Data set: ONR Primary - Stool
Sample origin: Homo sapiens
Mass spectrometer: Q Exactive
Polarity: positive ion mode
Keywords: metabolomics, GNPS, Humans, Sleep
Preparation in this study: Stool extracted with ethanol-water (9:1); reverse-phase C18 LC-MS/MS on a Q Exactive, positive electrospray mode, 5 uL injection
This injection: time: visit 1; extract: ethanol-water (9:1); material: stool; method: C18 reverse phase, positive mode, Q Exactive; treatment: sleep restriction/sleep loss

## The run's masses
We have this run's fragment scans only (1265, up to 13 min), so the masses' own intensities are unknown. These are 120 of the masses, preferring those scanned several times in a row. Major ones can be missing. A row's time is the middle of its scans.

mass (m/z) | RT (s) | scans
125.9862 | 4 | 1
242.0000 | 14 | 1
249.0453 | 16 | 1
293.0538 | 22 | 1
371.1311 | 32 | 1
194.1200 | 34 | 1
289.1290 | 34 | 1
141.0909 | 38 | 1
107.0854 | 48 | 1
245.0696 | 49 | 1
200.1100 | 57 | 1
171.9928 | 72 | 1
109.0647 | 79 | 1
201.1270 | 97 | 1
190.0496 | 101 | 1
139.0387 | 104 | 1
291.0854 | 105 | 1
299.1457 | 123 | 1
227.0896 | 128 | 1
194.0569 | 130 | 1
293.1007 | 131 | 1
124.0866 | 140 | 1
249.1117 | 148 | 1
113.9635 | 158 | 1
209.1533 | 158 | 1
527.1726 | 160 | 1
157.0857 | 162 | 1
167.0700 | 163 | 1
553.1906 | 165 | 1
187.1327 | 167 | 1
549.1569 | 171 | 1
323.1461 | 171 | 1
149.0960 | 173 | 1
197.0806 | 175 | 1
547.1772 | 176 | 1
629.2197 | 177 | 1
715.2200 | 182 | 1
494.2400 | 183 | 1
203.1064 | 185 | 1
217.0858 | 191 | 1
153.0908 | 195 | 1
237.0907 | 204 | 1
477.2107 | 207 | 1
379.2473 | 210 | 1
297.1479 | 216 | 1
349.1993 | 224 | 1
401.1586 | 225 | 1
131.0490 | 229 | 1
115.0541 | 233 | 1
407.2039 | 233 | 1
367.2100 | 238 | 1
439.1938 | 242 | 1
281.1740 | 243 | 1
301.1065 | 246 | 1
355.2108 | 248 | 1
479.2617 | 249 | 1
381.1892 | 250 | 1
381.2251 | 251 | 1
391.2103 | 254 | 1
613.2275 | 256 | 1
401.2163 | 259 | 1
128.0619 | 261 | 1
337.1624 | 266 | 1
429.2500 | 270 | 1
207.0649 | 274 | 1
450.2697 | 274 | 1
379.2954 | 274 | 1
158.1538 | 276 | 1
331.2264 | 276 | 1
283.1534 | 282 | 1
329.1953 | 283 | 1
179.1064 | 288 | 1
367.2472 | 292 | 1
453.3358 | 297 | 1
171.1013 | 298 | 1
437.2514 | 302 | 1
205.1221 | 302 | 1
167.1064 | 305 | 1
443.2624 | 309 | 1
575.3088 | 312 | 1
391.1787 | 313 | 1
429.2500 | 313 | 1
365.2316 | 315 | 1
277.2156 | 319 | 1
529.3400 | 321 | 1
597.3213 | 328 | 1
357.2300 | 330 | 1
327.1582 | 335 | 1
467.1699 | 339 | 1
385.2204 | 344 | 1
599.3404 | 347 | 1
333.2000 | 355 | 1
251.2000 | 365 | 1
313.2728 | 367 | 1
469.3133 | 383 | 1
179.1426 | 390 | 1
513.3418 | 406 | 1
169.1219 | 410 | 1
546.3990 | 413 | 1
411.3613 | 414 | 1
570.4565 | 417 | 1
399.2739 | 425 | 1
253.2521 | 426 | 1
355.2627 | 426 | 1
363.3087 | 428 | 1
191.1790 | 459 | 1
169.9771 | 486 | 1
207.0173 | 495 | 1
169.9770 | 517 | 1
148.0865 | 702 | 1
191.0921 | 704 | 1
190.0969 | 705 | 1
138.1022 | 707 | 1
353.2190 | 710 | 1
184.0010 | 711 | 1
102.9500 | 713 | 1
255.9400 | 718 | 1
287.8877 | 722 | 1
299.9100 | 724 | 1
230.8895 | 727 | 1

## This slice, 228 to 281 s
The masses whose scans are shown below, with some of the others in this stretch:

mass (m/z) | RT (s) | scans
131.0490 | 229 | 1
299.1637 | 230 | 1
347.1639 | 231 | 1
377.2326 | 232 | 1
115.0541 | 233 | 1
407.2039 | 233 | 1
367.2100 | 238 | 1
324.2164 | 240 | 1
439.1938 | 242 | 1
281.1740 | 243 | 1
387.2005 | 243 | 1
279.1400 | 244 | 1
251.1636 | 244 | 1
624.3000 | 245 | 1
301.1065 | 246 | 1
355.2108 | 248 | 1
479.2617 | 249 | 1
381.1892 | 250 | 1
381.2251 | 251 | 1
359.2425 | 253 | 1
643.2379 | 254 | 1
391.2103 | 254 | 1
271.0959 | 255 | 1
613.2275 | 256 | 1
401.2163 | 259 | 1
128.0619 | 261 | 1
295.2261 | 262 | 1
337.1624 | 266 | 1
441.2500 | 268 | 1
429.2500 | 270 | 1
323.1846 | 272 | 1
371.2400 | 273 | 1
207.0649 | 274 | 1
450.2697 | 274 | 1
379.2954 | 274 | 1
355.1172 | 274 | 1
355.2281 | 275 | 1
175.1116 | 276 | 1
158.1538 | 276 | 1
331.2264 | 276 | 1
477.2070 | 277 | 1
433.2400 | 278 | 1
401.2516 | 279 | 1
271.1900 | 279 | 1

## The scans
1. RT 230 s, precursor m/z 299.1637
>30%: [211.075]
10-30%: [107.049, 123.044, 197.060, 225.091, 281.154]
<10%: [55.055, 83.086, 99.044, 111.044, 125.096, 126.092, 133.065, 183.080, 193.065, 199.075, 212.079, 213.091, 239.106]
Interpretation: Composition C19H23O3+; not identified further. (p = 1.00).
Assigned peaks:
- 281.154: C19H21O2+ (H2O lost)
- 239.106: C16H15O2+ (C3H8O lost)
- 225.091: C15H13O2+ (C4H10O lost)
- 213.091: C14H13O2+ (C5H10O lost)
- 211.075: C14H11O2+ (C5H12O lost)
- 199.075: C13H11O2+
- 197.060: C13H9O2+
- 183.080: C13H11O+
- 133.065: C9H9O+
- 123.044: C7H7O2+
- 111.044: C6H7O2+
- 107.049: C7H7O+
- 99.044: C5H7O2+
- 83.086: C6H11+
- 55.055: C4H7+

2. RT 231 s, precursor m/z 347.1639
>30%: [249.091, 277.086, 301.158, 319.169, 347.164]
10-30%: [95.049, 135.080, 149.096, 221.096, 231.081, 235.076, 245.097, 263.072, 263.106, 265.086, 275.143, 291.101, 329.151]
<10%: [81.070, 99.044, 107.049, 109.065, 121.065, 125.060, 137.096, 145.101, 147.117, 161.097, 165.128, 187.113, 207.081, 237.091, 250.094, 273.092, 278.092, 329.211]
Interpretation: Best ion formula, uncertain: C23H23O3+. (p = 0.63).
Assigned peaks:
- 347.164: C23H23O3+ precursor
- 319.169: C22H23O2+ (CO lost)
- 301.158: C22H21O+ (CH2O2 lost)
- 291.101: C19H15O3+ (C4H8 lost)
- 277.086: C18H13O3+ (C5H10 lost)
- 275.143: C20H19O+ (C3H4O2 lost)
- 265.086: C17H13O3+ (C6H10 lost)
- 263.106: C18H15O2+ (C5H8O lost)
- 249.091: C17H13O2+ (C6H10O lost)
- 245.097: C18H13O+
- 237.091: C16H13O2+
- 235.076: C16H11O2+
- 231.081: C17H11O+
- 221.096: C16H13O+
- 207.081: C15H11O+
- 165.128: C11H17O+
- 161.097: C11H13O+
- 149.096: C10H13O+
- 147.117: C11H15+
- 145.101: C11H13+
- 137.096: C9H13O+
- 135.080: C9H11O+
- 125.060: C7H9O2+
- 121.065: C8H9O+
- 109.065: C7H9O+
- 107.049: C7H7O+
- 99.044: C5H7O2+
- 95.049: C6H7O+
- 81.070: C6H9+

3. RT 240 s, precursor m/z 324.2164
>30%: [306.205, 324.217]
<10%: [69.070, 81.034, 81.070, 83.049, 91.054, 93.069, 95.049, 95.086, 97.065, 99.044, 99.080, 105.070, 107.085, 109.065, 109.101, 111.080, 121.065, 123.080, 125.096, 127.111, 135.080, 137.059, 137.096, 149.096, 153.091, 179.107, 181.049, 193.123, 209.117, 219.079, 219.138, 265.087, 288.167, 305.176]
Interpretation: Composition C18H30NO4+; not identified further. (p = 0.99).
Assigned peaks:
- 324.217: C18H30NO4+ precursor
- 306.205: C18H28NO3+ (H2O lost)
- 219.138: C14H19O2+
- 209.117: C12H17O3+
- 193.123: C12H17O2+
- 181.049: C9H9O4+
- 179.107: C11H15O2+
- 153.091: C9H13O2+
- 149.096: C10H13O+
- 137.096: C9H13O+
- 137.059: C8H9O2+
- 135.080: C9H11O+
- 127.111: C8H15O+
- 125.096: C8H13O+
- 123.080: C8H11O+
- 121.065: C8H9O+
- 111.080: C7H11O+
- 109.101: C8H13+
- 109.065: C7H9O+
- 107.085: C8H11+
- 105.070: C8H9+
- 99.080: C6H11O+
- 99.044: C5H7O2+
- 97.065: C6H9O+
- 95.086: C7H11+
- 95.049: C6H7O+
- 93.069: C7H9+
- 91.054: C7H7+
- 83.049: C5H7O+
- 81.070: C6H9+
- 81.034: C5H5O+
- 69.070: C5H9+

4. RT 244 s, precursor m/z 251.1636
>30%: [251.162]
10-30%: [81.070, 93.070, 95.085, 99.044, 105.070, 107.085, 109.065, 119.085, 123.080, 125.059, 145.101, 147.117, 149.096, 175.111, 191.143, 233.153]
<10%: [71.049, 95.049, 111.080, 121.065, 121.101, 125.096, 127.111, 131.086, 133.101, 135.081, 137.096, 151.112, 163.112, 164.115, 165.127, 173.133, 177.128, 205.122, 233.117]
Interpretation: Level 3: related to the [M+H]+ ion of 1-methyl-4-(6-methylhept-5-en-2-yl)-2,3-dioxabicyclo[2.2.2]oct-5-ene, CC(C)=CCCC(C)C12C=CC(C)(CC1)OO2, with +O -H2 (+13.9793 Da). Ion C15H23O3+, neutral C15H22O3. The link is tentative.
Assigned peaks:
- 251.162: C15H23O3+ precursor
- 233.153: C15H21O2+ (H2O lost)
- 191.143: C13H19O+ (C2H4O2 lost)
- 175.111: C12H15O+ (C3H8O2 lost)
- 163.112: C11H15O+ (C4H8O2 lost)
- 151.112: C10H15O+
- 149.096: C10H13O+
- 147.117: C11H15+
- 145.101: C11H13+
- 137.096: C9H13O+
- 135.081: C9H11O+
- 133.101: C10H13+
- 131.086: C10H11+
- 125.096: C8H13O+
- 125.059: C7H9O2+
- 123.080: C8H11O+
- 121.101: C9H13+
- 121.065: C8H9O+
- 119.085: C9H11+
- 111.080: C7H11O+
- 109.065: C7H9O+
- 107.085: C8H11+
- 105.070: C8H9+
- 99.044: C5H7O2+
- 95.085: C7H11+
- 95.049: C6H7O+
- 93.070: C7H9+
- 81.070: C6H9+
- 71.049: C4H7O+

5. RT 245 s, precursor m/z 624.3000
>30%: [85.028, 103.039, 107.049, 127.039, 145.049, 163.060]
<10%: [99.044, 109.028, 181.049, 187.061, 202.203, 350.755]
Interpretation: C31H46NO12+; most likely C31H42O12 as [M+NH4]+. No structure assigned. (p = 0.95).
Possible structures for C31H42O12 [M+NH4]+ (probability):
- CC(O)(CC(=O)O)CC(=O)OCC1OC(OC(CCCCc2ccc(O)cc2)CCc2ccc(O)cc2)C(O)C(O)C1O (in silico), p=0.15
- something else, p=0.85
Assigned peaks:
- 187.061: C8H11O5+
- 181.049: C9H9O4+
- 163.060: C6H11O5+
- 145.049: C6H9O4+
- 127.039: C6H7O3+
- 109.028: C6H5O2+
- 107.049: C7H7O+
- 103.039: C4H7O3+
- 99.044: C5H7O2+
- 85.028: C4H5O2+

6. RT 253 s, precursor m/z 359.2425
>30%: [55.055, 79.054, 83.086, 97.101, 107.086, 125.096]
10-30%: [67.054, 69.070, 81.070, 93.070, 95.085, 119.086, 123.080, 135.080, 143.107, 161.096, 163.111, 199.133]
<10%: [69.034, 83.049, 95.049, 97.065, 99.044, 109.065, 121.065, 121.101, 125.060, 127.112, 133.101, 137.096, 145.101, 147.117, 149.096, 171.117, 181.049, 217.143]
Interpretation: Best formula C19H34O6 as [M+H]+; not identified further.
Assigned peaks:
- 217.143: C11H21O4+
- 199.133: C11H19O3+
- 181.049: C9H9O4+
- 171.117: C13H15+
- 163.111: C11H15O+
- 161.096: C11H13O+
- 149.096: C10H13O+
- 147.117: C11H15+
- 145.101: C11H13+
- 143.107: C8H15O2+
- 137.096: C9H13O+
- 135.080: C9H11O+
- 133.101: C10H13+
- 127.112: C8H15O+
- 125.096: C8H13O+
- 125.060: C7H9O2+
- 123.080: C8H11O+
- 121.101: C9H13+
- 121.065: C8H9O+
- 119.086: C9H11+
- 109.065: C7H9O+
- 107.086: C8H11+
- 99.044: C5H7O2+
- 97.101: C7H13+
- 97.065: C6H9O+
- 95.085: C7H11+
- 95.049: C6H7O+
- 93.070: C7H9+
- 83.086: C6H11+
- 83.049: C5H7O+
- 81.070: C6H9+
- 79.054: C6H7+
- 69.070: C5H9+
- 69.034: C4H5O+
- 67.054: C5H7+
- 55.055: C4H7+

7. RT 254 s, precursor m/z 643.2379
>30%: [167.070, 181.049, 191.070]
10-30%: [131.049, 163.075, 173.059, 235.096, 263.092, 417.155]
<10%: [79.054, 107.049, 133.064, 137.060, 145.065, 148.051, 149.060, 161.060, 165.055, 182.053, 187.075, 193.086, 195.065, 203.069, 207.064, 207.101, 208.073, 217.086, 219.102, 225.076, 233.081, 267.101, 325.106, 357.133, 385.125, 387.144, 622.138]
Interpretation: [M+H]+, C33H38O13, COc1cc(C(=O)C(CO)Oc2c(OC)cc(C3OCC4C(c5cc(OC)c(O)c(OC)c5)OCC34)cc2OC)cc(OC)c1O, HDPP-syringaresinol [level 2].
Assigned peaks:
- 417.155: C22H25O8+
- 357.133: C20H21O6+
- 325.106: C19H17O5+
- 267.101: C17H15O3+
- 263.092: C14H15O5+
- 235.096: C13H15O4+
- 233.081: C13H13O4+
- 225.076: C11H13O5+ (*C(CO)C(=O)c1cc(OC)c(O)c(OC)c1)
- 219.102: C13H15O3+
- 217.086: C13H13O3+
- 207.064: C11H11O4+
- 195.065: C10H11O4+
- 193.086: C11H13O3+
- 191.070: C11H11O3+
- 187.075: C12H11O2+
- 181.049: C9H9O4+ (*C(=O)c1cc(OC)c(O)c(OC)c1)
- 173.059: C11H9O2+
- 167.070: C9H11O3+
- 165.055: C9H9O3+
- 163.075: C10H11O2+
- 161.060: C10H9O2+
- 149.060: C9H9O2+
- 145.065: C10H9O+
- 137.060: C8H9O2+
- 133.064: C9H9O+
- 131.049: C9H7O+
- 107.049: C7H7O+

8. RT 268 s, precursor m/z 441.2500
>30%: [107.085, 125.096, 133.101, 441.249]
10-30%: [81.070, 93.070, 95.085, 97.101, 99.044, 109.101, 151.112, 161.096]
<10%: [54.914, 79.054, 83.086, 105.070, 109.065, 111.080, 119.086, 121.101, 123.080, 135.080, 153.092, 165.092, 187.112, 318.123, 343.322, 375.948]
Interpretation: Small ions: 165.092 C10H13O2+, 151.112 C10H15O+, 135.080 C9H11O+, 133.101 C10H13+, 125.096 C8H13O+, 123.080 C8H11O+, 121.101 C9H13+, 119.086 C9H11+, 111.080 C7H11O+, 109.101 C8H13+, 109.065 C7H9O+, 107.085 C8H11+, 105.070 C8H9+, 99.044 C5H7O2+, 97.101 C7H13+, 95.085 C7H11+, 93.070 C7H9+, 83.086 C6H11+, 81.070 C6H9+, 79.054 C6H7+.

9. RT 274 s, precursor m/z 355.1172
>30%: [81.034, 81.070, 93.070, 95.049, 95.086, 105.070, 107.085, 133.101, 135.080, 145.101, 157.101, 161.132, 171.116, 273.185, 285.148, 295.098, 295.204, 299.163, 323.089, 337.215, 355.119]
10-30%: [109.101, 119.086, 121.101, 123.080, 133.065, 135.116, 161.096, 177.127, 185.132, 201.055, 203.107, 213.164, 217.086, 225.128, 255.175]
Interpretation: Best ion formula, uncertain: C20H19O6+. (p = 0.57).
Assigned peaks:
- 355.119: C20H19O6+ precursor
- 225.128: C16H17O+
- 217.086: C13H13O3+
- 203.107: C13H15O2+
- 201.055: C12H9O3+
- 171.116: C13H15+
- 161.096: C11H13O+
- 157.101: C12H13+
- 145.101: C11H13+
- 135.080: C9H11O+
- 133.101: C10H13+
- 133.065: C9H9O+
- 123.080: C8H11O+
- 121.101: C9H13+
- 119.086: C9H11+
- 109.101: C8H13+
- 107.085: C8H11+
- 105.070: C8H9+
- 95.086: C7H11+
- 95.049: C6H7O+
- 93.070: C7H9+
- 81.070: C6H9+
- 81.034: C5H5O+

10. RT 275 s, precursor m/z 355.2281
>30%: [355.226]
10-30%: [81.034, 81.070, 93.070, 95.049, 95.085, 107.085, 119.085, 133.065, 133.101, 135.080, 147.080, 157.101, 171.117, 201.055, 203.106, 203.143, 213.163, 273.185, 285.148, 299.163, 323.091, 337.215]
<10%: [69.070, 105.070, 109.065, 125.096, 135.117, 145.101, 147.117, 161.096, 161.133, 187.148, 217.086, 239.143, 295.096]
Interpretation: Composition C23H31O3+; not identified further. (p = 0.98).
Assigned peaks:
- 355.226: C23H31O3+ precursor
- 337.215: C23H29O2+ (H2O lost)
- 299.163: C19H23O3+ (C4H8 lost)
- 285.148: C18H21O3+ (C5H10 lost)
- 273.185: C18H25O2+ (C5H6O lost)
- 239.143: C17H19O+
- 217.086: C13H13O3+
- 213.163: C16H21+
- 203.143: C14H19O+
- 203.106: C13H15O2+
- 201.055: C12H9O3+
- 187.148: C14H19+
- 171.117: C13H15+
- 161.133: C12H17+
- 161.096: C11H13O+
- 157.101: C12H13+
- 147.117: C11H15+
- 147.080: C10H11O+
- 145.101: C11H13+
- 135.117: C10H15+
- 135.080: C9H11O+
- 133.101: C10H13+
- 133.065: C9H9O+
- 125.096: C8H13O+
- 119.085: C9H11+
- 109.065: C7H9O+
- 107.085: C8H11+
- 105.070: C8H9+
- 95.085: C7H11+
- 95.049: C6H7O+
- 93.070: C7H9+
- 81.070: C6H9+
- 81.034: C5H5O+
- 69.070: C5H9+

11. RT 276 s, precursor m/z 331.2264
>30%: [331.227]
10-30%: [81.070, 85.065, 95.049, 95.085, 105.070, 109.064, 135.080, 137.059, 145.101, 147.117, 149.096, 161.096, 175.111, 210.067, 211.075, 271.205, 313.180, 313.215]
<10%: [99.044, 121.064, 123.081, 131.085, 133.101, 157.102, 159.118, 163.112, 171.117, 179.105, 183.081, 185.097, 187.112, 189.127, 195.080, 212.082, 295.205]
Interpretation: Composition C21H31O3+; not identified further. (p = 1.00).
Assigned peaks:
- 331.227: C21H31O3+ precursor
- 313.215: C21H29O2+ (H2O lost)
- 295.205: C21H27O+ (2 H2O lost)
- 271.205: C19H27O+ (C2H4O2 lost)
- 189.127: C13H17O+
- 187.112: C13H15O+
- 175.111: C12H15O+
- 171.117: C13H15+
- 163.112: C11H15O+
- 161.096: C11H13O+
- 159.118: C12H15+
- 157.102: C12H13+
- 149.096: C10H13O+
- 147.117: C11H15+
- 145.101: C11H13+
- 137.059: C8H9O2+
- 135.080: C9H11O+
- 133.101: C10H13+
- 131.085: C10H11+
- 123.081: C8H11O+
- 121.064: C8H9O+
- 109.064: C7H9O+
- 105.070: C8H9+
- 99.044: C5H7O2+
- 95.085: C7H11+
- 95.049: C6H7O+
- 85.065: C5H9O+
- 81.070: C6H9+

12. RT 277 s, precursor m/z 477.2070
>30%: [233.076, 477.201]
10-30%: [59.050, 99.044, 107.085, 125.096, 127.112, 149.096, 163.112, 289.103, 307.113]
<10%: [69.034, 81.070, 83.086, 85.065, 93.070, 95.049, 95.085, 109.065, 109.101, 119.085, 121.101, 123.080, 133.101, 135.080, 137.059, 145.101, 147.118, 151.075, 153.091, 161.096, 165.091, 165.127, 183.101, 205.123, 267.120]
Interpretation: Candidate ion formulas, none certain: C20H33N2O11+ 0.71. Assuming C20H33N2O11+: fragment formulas: 307.113 C11H19N2O8+, 289.103 C11H17N2O7+, 233.076 C8H13N2O6+, 205.123 C13H17O2+, 183.101 C10H15O3+, 165.127 C11H17O+, 165.091 C10H13O2+, 163.112 C11H15O+, 161.096 C11H13O+, 153.091 C9H13O2+, 151.075 C9H11O2+, 149.096 C10H13O+, 145.101 C11H13+, 137.059 C8H9O2+, 135.080 C9H11O+, 133.101 C10H13+, 127.112 C8H15O+, 125.096 C8H13O+, 123.080 C8H11O+, 121.101 C9H13+, 119.085 C9H11+, 109.101 C8H13+, 109.065 C7H9O+, 107.085 C8H11+, 99.044 C5H7O2+, 95.085 C7H11+, 95.049 C6H7O+, 93.070 C7H9+, 85.065 C5H9O+, 83.086 C6H11+, 81.070 C6H9+, 69.034 C4H5O+, 59.050 C3H7O+.

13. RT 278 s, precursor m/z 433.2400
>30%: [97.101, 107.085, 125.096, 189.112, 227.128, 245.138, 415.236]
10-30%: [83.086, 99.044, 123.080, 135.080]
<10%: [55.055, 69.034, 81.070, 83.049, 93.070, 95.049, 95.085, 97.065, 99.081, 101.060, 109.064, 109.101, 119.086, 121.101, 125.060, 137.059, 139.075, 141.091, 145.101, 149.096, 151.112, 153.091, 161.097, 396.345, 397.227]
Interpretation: Best ion formula, uncertain: C21H37O9+.
Assigned peaks:
- 245.138: C12H21O5+
- 227.128: C12H19O4+
- 189.112: C9H17O4+
- 153.091: C9H13O2+
- 151.112: C10H15O+
- 149.096: C10H13O+
- 145.101: C11H13+
- 141.091: C8H13O2+
- 139.075: C8H11O2+
- 137.059: C8H9O2+
- 135.080: C9H11O+
- 125.096: C8H13O+
- 125.060: C7H9O2+
- 123.080: C8H11O+
- 121.101: C9H13+
- 119.086: C9H11+
- 109.101: C8H13+
- 109.064: C7H9O+
- 107.085: C8H11+
- 101.060: C5H9O2+
- 99.081: C6H11O+
- 99.044: C5H7O2+
- 97.101: C7H13+
- 97.065: C6H9O+
- 95.085: C7H11+
- 95.049: C6H7O+
- 93.070: C7H9+
- 83.086: C6H11+
- 83.049: C5H7O+
- 81.070: C6H9+
- 69.034: C4H5O+
- 55.055: C4H7+

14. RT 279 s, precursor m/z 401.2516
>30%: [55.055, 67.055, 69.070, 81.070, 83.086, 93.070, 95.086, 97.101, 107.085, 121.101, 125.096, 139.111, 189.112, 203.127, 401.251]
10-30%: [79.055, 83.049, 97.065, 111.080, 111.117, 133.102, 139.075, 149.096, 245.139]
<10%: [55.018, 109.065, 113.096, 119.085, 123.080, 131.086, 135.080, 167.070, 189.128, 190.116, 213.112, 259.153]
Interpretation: C21H37O7+; most likely C21H36O7 as [M+H]+. No structure assigned. (p = 0.77).
Possible structures for C21H36O7 [M+H]+ (probability):
- Bonactin, CCC(O)CC1CCC(C(C)C(=O)OC(C)CC2CCC(C(C)C(=O)O)O2)O1, p=0.10
- something else, p=0.90
Assigned peaks:
- 401.251: C21H37O7+ precursor
- 259.153: C13H23O5+
- 245.139: C12H21O5+
- 213.112: C11H17O4+
- 203.127: C10H19O4+
- 189.128: C13H17O+
- 189.112: C9H17O4+
- 167.070: C9H11O3+
- 149.096: C10H13O+
- 139.111: C9H15O+
- 139.075: C8H11O2+
- 135.080: C9H11O+
- 133.102: C10H13+
- 131.086: C10H11+
- 125.096: C8H13O+
- 123.080: C8H11O+
- 121.101: C9H13+
- 119.085: C9H11+
- 113.096: C7H13O+
- 111.117: C8H15+
- 111.080: C7H11O+
- 109.065: C7H9O+
- 107.085: C8H11+
- 97.101: C7H13+
- 97.065: C6H9O+
- 95.086: C7H11+
- 93.070: C7H9+
- 83.086: C6H11+
- 83.049: C5H7O+
- 81.070: C6H9+
- 79.055: C6H7+
- 69.070: C5H9+
- 67.055: C5H7+
- 55.055: C4H7+
- 55.018: C3H3O+

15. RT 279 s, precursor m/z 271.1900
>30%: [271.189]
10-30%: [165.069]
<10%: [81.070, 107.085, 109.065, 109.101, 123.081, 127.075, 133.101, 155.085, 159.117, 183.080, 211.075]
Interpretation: Best ion formula, uncertain: C15H27O4+. The call may need more than this one scan. (p = 0.83).
Assigned peaks:
- 271.189: C15H27O4+ precursor
- 159.117: C12H15+
- 155.085: C12H11+
- 133.101: C10H13+
- 127.075: C7H11O2+
- 123.081: C8H11O+
- 109.101: C8H13+
- 109.065: C7H9O+
- 107.085: C8H11+
- 81.070: C6H9+

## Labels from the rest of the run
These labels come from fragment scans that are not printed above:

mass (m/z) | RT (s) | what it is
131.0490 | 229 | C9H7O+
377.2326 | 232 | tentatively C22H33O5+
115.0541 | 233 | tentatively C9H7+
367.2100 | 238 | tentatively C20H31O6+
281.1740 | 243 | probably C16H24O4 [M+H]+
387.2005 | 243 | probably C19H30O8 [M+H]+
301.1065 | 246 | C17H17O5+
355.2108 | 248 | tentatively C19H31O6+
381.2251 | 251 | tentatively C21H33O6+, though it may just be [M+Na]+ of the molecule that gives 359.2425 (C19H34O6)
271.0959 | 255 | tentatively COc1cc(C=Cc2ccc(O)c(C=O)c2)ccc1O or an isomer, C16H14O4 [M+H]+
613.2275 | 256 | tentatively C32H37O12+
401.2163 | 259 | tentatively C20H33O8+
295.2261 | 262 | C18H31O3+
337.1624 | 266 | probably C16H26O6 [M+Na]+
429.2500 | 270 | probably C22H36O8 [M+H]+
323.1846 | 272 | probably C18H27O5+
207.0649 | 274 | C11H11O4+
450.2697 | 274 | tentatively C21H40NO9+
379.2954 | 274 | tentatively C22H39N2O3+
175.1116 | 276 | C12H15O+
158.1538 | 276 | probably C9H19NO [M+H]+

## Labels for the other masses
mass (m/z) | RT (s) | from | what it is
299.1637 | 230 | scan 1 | C19H23O3+
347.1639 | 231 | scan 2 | tentatively C23H23O3+
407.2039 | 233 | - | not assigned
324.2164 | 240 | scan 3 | C18H30NO4+
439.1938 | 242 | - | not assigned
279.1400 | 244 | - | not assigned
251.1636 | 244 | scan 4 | probably C15H22O3 [M+H]+
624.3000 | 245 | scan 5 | probably C31H42O12 [M+NH4]+
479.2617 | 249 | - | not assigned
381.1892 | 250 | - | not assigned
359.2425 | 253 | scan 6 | probably C19H34O6 [M+H]+
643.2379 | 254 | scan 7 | putatively HDPP-syringaresinol, C33H38O13 [M+H]+
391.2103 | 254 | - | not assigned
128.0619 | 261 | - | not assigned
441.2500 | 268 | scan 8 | not assigned
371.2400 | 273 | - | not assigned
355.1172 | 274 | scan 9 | tentatively C20H19O6+
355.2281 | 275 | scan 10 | C23H31O3+
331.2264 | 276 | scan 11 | C21H31O3+
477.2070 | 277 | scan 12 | not assigned
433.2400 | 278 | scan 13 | tentatively C21H37O9+
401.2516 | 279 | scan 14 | probably C21H36O7 [M+H]+
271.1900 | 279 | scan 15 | tentatively C15H27O4+